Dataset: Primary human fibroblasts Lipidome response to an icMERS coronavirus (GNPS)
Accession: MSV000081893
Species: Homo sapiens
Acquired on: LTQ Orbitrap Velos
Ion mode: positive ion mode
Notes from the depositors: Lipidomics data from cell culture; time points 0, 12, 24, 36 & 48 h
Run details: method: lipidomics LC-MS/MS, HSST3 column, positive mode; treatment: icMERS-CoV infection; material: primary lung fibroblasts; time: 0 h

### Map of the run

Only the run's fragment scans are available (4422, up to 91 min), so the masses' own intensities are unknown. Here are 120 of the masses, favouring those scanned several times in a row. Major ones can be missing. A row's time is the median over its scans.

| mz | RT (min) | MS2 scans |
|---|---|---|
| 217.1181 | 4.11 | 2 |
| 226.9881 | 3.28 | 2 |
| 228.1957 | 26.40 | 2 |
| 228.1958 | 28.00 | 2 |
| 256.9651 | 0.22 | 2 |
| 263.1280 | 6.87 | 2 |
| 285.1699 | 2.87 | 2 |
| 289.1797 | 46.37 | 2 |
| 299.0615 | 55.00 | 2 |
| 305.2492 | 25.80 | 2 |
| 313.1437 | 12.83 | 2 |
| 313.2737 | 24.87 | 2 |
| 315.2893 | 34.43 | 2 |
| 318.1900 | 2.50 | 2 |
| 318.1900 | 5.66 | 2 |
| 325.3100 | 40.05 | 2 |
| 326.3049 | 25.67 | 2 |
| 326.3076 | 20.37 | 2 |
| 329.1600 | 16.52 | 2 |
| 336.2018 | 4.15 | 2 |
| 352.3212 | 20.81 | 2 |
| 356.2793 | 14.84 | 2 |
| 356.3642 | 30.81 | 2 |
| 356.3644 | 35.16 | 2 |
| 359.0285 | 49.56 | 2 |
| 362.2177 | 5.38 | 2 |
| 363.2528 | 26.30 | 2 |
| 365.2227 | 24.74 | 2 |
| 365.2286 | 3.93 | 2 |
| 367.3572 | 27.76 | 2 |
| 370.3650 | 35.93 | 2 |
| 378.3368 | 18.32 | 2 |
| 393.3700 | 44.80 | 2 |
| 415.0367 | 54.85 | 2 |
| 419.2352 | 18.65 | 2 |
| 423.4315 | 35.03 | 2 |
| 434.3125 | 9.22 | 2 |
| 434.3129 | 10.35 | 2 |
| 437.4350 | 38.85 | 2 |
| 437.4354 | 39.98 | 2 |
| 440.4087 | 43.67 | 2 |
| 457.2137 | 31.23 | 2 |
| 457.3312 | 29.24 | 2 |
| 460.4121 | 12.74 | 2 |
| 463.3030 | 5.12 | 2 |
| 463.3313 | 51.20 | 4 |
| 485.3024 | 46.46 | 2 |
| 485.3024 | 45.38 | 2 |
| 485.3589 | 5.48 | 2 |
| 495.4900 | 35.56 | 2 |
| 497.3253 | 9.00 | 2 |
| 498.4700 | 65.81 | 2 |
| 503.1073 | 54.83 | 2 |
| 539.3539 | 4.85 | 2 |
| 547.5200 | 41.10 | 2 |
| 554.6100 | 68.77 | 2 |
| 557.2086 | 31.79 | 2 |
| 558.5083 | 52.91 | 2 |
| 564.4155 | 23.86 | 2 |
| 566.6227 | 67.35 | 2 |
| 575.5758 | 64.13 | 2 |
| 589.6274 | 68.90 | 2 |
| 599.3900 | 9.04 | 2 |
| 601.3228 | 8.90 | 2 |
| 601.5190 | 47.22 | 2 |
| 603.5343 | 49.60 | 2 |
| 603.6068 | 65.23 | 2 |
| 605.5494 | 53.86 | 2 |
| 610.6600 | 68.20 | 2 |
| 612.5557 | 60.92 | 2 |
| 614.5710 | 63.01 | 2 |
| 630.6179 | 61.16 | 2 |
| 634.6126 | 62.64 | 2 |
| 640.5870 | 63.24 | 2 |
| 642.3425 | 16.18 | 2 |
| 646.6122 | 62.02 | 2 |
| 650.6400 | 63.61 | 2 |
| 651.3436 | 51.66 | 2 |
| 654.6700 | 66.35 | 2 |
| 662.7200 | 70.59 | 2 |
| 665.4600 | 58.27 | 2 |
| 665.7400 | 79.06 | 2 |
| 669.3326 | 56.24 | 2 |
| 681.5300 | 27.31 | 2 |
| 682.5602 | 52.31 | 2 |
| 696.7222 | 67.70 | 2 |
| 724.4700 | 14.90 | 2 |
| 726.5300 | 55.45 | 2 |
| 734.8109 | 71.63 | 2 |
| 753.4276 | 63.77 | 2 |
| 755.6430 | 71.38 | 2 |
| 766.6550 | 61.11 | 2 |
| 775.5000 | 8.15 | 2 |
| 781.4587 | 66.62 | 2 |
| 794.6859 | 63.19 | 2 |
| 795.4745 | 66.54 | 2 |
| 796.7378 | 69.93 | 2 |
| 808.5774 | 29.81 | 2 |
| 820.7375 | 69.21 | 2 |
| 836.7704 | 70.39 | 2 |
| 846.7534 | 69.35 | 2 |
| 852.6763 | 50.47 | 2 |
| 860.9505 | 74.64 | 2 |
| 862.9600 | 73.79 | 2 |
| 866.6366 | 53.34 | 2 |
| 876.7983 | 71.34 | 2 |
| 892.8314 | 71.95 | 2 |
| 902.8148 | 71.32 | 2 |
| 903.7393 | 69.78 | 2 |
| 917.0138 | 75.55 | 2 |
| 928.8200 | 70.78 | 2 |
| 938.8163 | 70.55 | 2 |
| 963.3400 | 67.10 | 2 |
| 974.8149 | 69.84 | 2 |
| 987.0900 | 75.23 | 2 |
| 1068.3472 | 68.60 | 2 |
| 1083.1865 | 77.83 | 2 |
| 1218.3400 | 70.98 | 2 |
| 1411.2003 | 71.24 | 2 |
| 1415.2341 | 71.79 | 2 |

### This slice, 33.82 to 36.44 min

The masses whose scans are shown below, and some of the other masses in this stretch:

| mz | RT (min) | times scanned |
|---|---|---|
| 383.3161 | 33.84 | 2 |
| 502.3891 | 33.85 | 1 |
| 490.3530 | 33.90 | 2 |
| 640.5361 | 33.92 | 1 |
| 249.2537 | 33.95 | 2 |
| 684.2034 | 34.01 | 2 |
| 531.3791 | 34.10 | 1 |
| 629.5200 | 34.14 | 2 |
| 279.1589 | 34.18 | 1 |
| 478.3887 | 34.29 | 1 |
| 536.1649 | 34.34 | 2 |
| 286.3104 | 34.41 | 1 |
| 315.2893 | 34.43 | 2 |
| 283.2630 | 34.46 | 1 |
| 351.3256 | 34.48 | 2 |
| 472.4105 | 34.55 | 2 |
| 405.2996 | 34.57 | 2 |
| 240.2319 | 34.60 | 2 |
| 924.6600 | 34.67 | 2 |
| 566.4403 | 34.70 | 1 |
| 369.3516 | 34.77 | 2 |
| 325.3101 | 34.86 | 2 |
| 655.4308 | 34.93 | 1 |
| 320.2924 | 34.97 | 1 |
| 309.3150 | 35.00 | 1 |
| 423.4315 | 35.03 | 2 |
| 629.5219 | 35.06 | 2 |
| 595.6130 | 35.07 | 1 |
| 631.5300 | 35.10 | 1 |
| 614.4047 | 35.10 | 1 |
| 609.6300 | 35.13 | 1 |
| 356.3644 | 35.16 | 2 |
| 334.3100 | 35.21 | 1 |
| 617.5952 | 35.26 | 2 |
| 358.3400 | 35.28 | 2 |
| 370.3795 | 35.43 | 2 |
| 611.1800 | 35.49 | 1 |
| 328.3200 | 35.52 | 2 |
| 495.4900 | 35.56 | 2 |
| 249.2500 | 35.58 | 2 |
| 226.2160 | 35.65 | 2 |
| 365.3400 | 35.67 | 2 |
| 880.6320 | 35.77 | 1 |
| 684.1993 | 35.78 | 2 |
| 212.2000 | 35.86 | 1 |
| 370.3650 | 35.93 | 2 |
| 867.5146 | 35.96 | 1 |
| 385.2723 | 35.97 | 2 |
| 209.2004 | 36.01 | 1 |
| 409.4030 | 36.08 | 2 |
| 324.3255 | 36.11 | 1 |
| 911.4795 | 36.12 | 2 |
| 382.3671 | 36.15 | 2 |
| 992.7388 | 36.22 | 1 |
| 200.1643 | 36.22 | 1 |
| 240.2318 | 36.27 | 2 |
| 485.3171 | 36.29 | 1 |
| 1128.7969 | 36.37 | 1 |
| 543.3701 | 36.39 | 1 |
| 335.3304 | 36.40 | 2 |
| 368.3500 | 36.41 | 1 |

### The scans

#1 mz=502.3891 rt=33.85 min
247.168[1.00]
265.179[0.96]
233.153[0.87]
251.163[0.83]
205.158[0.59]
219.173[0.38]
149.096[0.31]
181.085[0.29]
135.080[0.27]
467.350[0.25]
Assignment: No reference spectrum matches. Formula candidates: C31H52NO4+ 0.82. If C31H52NO4+: assigned ions: 467.350 C31H47O3+, 265.179 C16H25O3+, 251.163 C15H23O3+, 247.168 C16H23O2+, 233.153 C15H21O2+, 219.173 C15H23O+, 205.158 C14H21O+, 181.085 C10H13O3+, 149.096 C10H13O+, 135.080 C9H11O+. Mass differences fit H2O + NH3 to 467.350.

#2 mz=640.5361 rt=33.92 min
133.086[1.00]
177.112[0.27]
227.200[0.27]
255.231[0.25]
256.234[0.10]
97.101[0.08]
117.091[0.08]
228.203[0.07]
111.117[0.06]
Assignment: Tentatively CCCCCCCCCCCCCCCCCCOCCOCCOCCOCCOCCOCCOCCOCCO or a related isomer (C34H70O9, [M+NH4]+). (p = 0.57). Likely class: Organooxygen compounds.
Peak assignments: 97.101 = C7H13+; 111.117 = C8H15+; 117.091 = C6H13O2+; 227.200 = C14H27O2+; 255.231 = C16H31O2+

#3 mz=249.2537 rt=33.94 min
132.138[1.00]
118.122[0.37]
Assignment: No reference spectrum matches. No formula scored well. Low-mass fragments fit 132.138 C7H18NO+, 118.122 C6H16NO+.

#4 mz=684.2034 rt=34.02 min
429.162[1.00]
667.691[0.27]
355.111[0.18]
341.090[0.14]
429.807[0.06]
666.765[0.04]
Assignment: Likely siloxane background ion. This scan alone may not settle the call. (p = 0.93)

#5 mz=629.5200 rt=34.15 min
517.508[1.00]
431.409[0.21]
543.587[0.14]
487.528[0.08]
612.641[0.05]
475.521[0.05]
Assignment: Likely inorganic or metal-containing ion. (p = 0.80)

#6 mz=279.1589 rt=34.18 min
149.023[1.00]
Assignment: Tentatively Dibutyl phthalate, CCCCOC(=O)c1ccccc1C(=O)OCCCC or a related isomer (C16H22O4, [M+H]+). (p = 0.52). Likely class: Benzene and substituted derivatives.
Peak assignments: 149.023 = C8H5O3+

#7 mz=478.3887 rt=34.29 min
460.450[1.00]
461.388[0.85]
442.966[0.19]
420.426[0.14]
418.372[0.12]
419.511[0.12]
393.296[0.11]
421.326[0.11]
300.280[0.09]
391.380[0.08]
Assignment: Tentative composition C29H52NO4+.

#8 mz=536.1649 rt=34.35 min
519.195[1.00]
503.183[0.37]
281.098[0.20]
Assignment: Likely siloxane background ion. This scan alone may not settle the call. (p = 0.93)

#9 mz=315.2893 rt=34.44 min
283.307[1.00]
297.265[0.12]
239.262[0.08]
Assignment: Tentative composition C19H39O3+. This scan alone may not settle the call. Much of the strong signal is not assigned to this ion.

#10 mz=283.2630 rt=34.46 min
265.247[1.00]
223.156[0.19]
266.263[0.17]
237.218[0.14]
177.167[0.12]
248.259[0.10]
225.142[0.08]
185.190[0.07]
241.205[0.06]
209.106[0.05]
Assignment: Likely formula C18H34O2 ([M+H]+, ion C18H35O2+). Much of the strong signal is not assigned to this ion.

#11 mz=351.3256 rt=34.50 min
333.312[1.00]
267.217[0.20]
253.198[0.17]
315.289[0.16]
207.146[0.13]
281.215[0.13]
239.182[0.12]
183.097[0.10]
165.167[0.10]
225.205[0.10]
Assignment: Ion formula C23H43O2+; adduct and structure open. This scan alone may not settle the call. Much of the strong signal is not assigned to this ion.

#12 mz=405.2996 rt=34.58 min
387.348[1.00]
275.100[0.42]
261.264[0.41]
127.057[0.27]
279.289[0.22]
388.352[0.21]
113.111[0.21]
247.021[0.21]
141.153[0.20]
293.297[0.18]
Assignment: Ion formula C25H41O4+; adduct and structure open. This scan alone may not settle the call. Much of the strong signal is not assigned to this ion.

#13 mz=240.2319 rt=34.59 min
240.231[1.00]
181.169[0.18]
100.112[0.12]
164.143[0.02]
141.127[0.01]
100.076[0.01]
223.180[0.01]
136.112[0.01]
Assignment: Tentative composition C15H30NO+.

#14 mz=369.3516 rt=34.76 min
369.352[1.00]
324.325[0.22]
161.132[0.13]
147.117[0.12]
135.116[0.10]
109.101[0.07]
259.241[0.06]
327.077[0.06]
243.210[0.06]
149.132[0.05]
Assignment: Ion formula C27H45+; adduct and structure open. (p = 0.99). Likely class: Steroids and steroid derivatives.
Peak assignments: 109.101 = C8H13+; 135.116 = C10H15+; 147.117 = C11H15+; 149.132 = C11H17+; 161.132 = C12H17+; 243.210 = C18H27+; 259.241 = C19H31+; 369.352 = C27H45+ precursor

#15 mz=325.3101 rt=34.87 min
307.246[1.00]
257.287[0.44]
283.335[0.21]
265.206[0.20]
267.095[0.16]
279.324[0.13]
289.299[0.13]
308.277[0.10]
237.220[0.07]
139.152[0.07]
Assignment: Tentative composition C21H41O2+. This scan alone may not settle the call.

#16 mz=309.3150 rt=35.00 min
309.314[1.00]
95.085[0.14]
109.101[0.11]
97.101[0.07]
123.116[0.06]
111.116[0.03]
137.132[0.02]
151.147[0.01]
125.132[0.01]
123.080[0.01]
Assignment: A weak lead: FOH 21:2, C21H40O, [M+H]+. (p = 0.50).
Peak assignments: 95.085 = C7H11+; 97.101 = C7H13+; 109.101 = C8H13+; 111.116 = C8H15+; 123.116 = C9H15+; 125.132 = C9H17+; 137.132 = C10H17+; 151.147 = C11H19+; 309.314 = C21H41O+ precursor

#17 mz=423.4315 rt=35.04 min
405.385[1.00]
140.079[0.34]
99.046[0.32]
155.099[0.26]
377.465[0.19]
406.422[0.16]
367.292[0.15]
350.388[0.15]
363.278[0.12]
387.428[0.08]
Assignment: Tentative composition C27H55N2O+. This scan alone may not settle the call. Much of the strong signal is not assigned to this ion.

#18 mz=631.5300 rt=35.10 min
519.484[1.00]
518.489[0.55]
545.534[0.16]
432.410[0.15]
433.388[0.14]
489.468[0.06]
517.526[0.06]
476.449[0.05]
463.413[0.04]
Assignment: Likely inorganic or metal-containing ion. This scan alone may not settle the call. (p = 0.78)

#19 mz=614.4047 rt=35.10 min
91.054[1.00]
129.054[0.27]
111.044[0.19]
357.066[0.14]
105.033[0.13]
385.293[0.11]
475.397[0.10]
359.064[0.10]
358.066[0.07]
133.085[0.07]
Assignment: Likely formula C36H52O7 ([M+NH4]+, ion C36H56NO7+). (p = 0.83).
Peak assignments: 91.054 = C7H7+; 105.033 = C7H5O+; 111.044 = C6H7O2+; 129.054 = C6H9O3+; 385.293 = C22H41O5+
Ranked candidates for C36H52O7 [M+NH4]+: CCCCCCCCCCCCCCCC(=O)OCC(O)C1OC(c2ccccc2)OC2COC(c3ccccc3)OC21, p=0.18; CC(C)CCCCCCCCCCCCC(=O)OCC(O)C1OC(c2ccccc2)OC2COC(c3ccccc3)OC21, p=0.10; none of these, p=0.72

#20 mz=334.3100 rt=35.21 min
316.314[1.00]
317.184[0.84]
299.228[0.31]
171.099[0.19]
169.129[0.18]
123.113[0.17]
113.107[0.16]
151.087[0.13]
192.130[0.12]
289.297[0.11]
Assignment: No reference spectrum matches. No formula scored well. Low-mass fragments fit 113.107 C6H13N2+.

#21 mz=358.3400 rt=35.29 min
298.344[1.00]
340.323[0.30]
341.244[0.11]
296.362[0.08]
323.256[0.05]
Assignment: Tentative composition C20H44N3O2+. This scan alone may not settle the call.

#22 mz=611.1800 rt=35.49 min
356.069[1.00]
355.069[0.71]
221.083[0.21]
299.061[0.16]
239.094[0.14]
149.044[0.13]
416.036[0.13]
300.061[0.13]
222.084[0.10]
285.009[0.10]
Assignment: Likely siloxane background ion. This scan alone may not settle the call. (p = 0.91)

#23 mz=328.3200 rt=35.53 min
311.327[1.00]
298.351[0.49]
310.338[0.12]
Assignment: Tentative composition C20H42NO2+. Much of the strong signal is not assigned to this ion.

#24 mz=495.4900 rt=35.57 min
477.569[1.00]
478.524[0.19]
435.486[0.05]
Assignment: Ion formula C31H63N2O2+; adduct and structure open. This scan alone may not settle the call. Much of the strong signal is not assigned to this ion.

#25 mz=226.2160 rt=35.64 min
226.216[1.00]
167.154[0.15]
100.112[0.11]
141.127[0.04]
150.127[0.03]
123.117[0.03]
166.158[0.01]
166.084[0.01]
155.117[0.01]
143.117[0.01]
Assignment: Tentative composition C14H28NO+. This scan alone may not settle the call. (p = 0.69).
Peak assignments: 100.112 = C6H14N+; 123.117 = C9H15+; 141.127 = C9H17O+ loss of C5H11N; 166.158 = C11H20N+ loss of C3H8O; 226.216 = C14H28NO+ precursor

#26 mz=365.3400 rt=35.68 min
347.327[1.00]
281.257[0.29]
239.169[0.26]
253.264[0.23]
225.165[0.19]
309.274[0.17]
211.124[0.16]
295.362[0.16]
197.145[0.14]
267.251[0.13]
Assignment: Ion formula C24H45O2+; adduct and structure open. This scan alone may not settle the call. Much of the strong signal is not assigned to this ion.

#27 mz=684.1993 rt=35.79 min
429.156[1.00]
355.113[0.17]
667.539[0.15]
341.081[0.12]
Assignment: Likely siloxane background ion. This scan alone may not settle the call. (p = 0.93)

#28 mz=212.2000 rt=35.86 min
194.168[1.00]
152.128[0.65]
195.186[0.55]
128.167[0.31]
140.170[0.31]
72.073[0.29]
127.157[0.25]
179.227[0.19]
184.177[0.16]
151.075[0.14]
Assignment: Tentative composition C13H26NO+. This scan alone may not settle the call. Much of the strong signal is not assigned to this ion.

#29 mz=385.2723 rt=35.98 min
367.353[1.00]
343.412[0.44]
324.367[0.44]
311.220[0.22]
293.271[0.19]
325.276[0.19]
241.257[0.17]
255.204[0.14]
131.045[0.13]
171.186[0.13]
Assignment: Ion formula C25H37O3+; adduct and structure open. This scan alone may not settle the call. Much of the strong signal is not assigned to this ion.

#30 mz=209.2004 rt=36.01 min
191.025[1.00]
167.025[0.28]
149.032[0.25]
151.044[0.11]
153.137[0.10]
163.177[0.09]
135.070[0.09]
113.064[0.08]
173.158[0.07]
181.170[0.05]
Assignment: Tentative composition C13H25N2+. This scan alone may not settle the call. Much of the strong signal is not assigned to this ion.

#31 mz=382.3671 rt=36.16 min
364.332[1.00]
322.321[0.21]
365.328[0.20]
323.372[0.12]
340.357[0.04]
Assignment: Tentative composition C24H48NO2+. (p = 0.81).
Peak assignments: 340.357 = C22H46NO+ loss of C2H2O

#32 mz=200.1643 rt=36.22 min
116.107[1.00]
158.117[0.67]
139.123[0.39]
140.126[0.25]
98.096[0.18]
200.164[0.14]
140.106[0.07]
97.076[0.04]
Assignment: Likely formula C11H21NO2 ([M+H]+, ion C11H22NO2+). (p = 0.74).
Peak assignments: 98.096 = C6H12N+; 116.107 = C6H14NO+ loss of C5H8O; 140.106 = C8H14NO+ loss of C3H8O; 158.117 = C8H16NO2+ loss of C3H6; 200.164 = C11H22NO2+ precursor

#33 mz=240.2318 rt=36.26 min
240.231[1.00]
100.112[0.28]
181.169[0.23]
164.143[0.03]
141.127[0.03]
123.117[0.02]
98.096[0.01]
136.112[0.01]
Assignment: Tentative composition C15H30NO+. (p = 0.64).
Peak assignments: 98.096 = C6H12N+; 100.112 = C6H14N+; 123.117 = C9H15+; 141.127 = C9H17O+ loss of C6H13N; 240.231 = C15H30NO+ precursor

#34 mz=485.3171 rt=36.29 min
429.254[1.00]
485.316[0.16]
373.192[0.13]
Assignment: Tentative composition C30H46O3P+. (p = 0.60). Likely class: Benzene and substituted derivatives.
Peak assignments: 373.192 = C22H30O3P+; 429.254 = C26H38O3P+ loss of C4H8; 485.316 = C30H46O3P+ precursor

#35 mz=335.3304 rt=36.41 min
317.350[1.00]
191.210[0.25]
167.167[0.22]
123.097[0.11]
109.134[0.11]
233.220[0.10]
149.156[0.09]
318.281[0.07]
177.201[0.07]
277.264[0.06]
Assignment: Ion formula C23H43O+; adduct and structure open. This scan alone may not settle the call. Much of the strong signal is not assigned to this ion.

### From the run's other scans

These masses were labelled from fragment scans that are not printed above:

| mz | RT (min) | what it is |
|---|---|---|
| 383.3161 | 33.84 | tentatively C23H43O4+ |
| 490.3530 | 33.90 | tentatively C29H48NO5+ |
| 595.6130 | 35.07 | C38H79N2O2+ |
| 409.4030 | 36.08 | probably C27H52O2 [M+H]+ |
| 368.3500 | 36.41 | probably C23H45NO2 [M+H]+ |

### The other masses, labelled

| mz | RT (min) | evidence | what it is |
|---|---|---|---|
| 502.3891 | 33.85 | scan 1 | unassigned |
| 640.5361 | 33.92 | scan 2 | tentatively CCCCCCCCCCCCCCCCCCOCCOCCOCCOCCOCCOCCOCCOCCO or an isomer, C34H70O9 [M+NH4]+, usually a lab contaminant |
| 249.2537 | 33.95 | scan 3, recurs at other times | unassigned (perhaps background, or a peak's tail) |
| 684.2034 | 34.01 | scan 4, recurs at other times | probably a siloxane background ion (perhaps background, or a peak's tail) |
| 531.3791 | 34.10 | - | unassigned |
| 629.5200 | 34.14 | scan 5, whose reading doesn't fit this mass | unassigned |
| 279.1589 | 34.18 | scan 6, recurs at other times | tentatively Dibutyl phthalate or an isomer, C16H22O4 [M+H]+, usually a lab contaminant (perhaps background, or a peak's tail) |
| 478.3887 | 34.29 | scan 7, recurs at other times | tentatively C29H52NO4+ (perhaps background, or a peak's tail) |
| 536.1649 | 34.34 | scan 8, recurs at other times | probably a siloxane background ion (perhaps background, or a peak's tail) |
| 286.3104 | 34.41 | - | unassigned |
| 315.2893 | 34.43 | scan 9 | tentatively C19H39O3+ (the spectrum may be mixed) |
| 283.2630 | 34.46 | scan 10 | probably C18H34O2 [M+H]+ (the spectrum may be mixed) |
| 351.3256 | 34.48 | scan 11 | probably C23H43O2+ (the spectrum may be mixed) |
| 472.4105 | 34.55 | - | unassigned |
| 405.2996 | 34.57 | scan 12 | probably C25H41O4+ (the spectrum may be mixed) |
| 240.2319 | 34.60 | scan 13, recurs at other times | tentatively C15H30NO+ (perhaps background, or a peak's tail) |
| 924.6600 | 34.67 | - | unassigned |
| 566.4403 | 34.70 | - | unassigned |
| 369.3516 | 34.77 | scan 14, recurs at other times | C27H45+ (perhaps background, or a peak's tail) |
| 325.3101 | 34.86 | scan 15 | tentatively C21H41O2+ |
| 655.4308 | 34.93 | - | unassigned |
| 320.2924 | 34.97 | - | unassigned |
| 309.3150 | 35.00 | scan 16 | tentatively FOH 21:2, C21H40O [M+H]+ |
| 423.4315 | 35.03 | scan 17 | tentatively C27H55N2O+ (the spectrum may be mixed) |
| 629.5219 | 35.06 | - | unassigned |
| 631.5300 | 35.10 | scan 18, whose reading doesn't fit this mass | unassigned |
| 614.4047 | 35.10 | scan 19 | probably C36H52O7 [M+NH4]+ |
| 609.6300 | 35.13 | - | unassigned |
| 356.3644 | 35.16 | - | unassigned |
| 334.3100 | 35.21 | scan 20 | unassigned |
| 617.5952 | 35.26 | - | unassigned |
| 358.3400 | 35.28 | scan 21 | tentatively C20H44N3O2+ |
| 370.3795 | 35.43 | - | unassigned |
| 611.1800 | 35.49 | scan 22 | probably a siloxane background ion |
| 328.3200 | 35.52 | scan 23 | tentatively C20H42NO2+ (the spectrum may be mixed) |
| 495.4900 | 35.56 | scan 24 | probably C31H63N2O2+ (the spectrum may be mixed) |
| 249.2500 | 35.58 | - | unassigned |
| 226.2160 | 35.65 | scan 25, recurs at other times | tentatively C14H28NO+ (perhaps background, or a peak's tail) |
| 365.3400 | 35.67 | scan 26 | probably C24H45O2+ (the spectrum may be mixed) |
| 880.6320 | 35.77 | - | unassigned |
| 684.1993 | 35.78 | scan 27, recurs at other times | probably a siloxane background ion (perhaps background, or a peak's tail) |
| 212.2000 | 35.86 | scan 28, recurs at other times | tentatively C13H26NO+ (the spectrum may be mixed) (perhaps background, or a peak's tail) |
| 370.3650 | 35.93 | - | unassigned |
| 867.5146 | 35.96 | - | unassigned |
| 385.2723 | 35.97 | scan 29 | probably C25H37O3+ (the spectrum may be mixed) |
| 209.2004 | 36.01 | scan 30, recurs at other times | tentatively C13H25N2+ (the spectrum may be mixed) (perhaps background, or a peak's tail) |
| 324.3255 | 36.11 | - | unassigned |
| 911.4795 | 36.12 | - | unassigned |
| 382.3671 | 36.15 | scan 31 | tentatively C24H48NO2+ |
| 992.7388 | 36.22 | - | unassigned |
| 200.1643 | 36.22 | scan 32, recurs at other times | probably C11H21NO2 [M+H]+ (perhaps background, or a peak's tail) |
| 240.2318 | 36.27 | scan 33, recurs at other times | tentatively C15H30NO+ (perhaps background, or a peak's tail) |
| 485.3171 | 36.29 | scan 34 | tentatively C30H46O3P+ |
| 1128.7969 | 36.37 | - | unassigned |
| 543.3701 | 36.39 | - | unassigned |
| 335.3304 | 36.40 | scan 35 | probably C23H43O+ (the spectrum may be mixed) |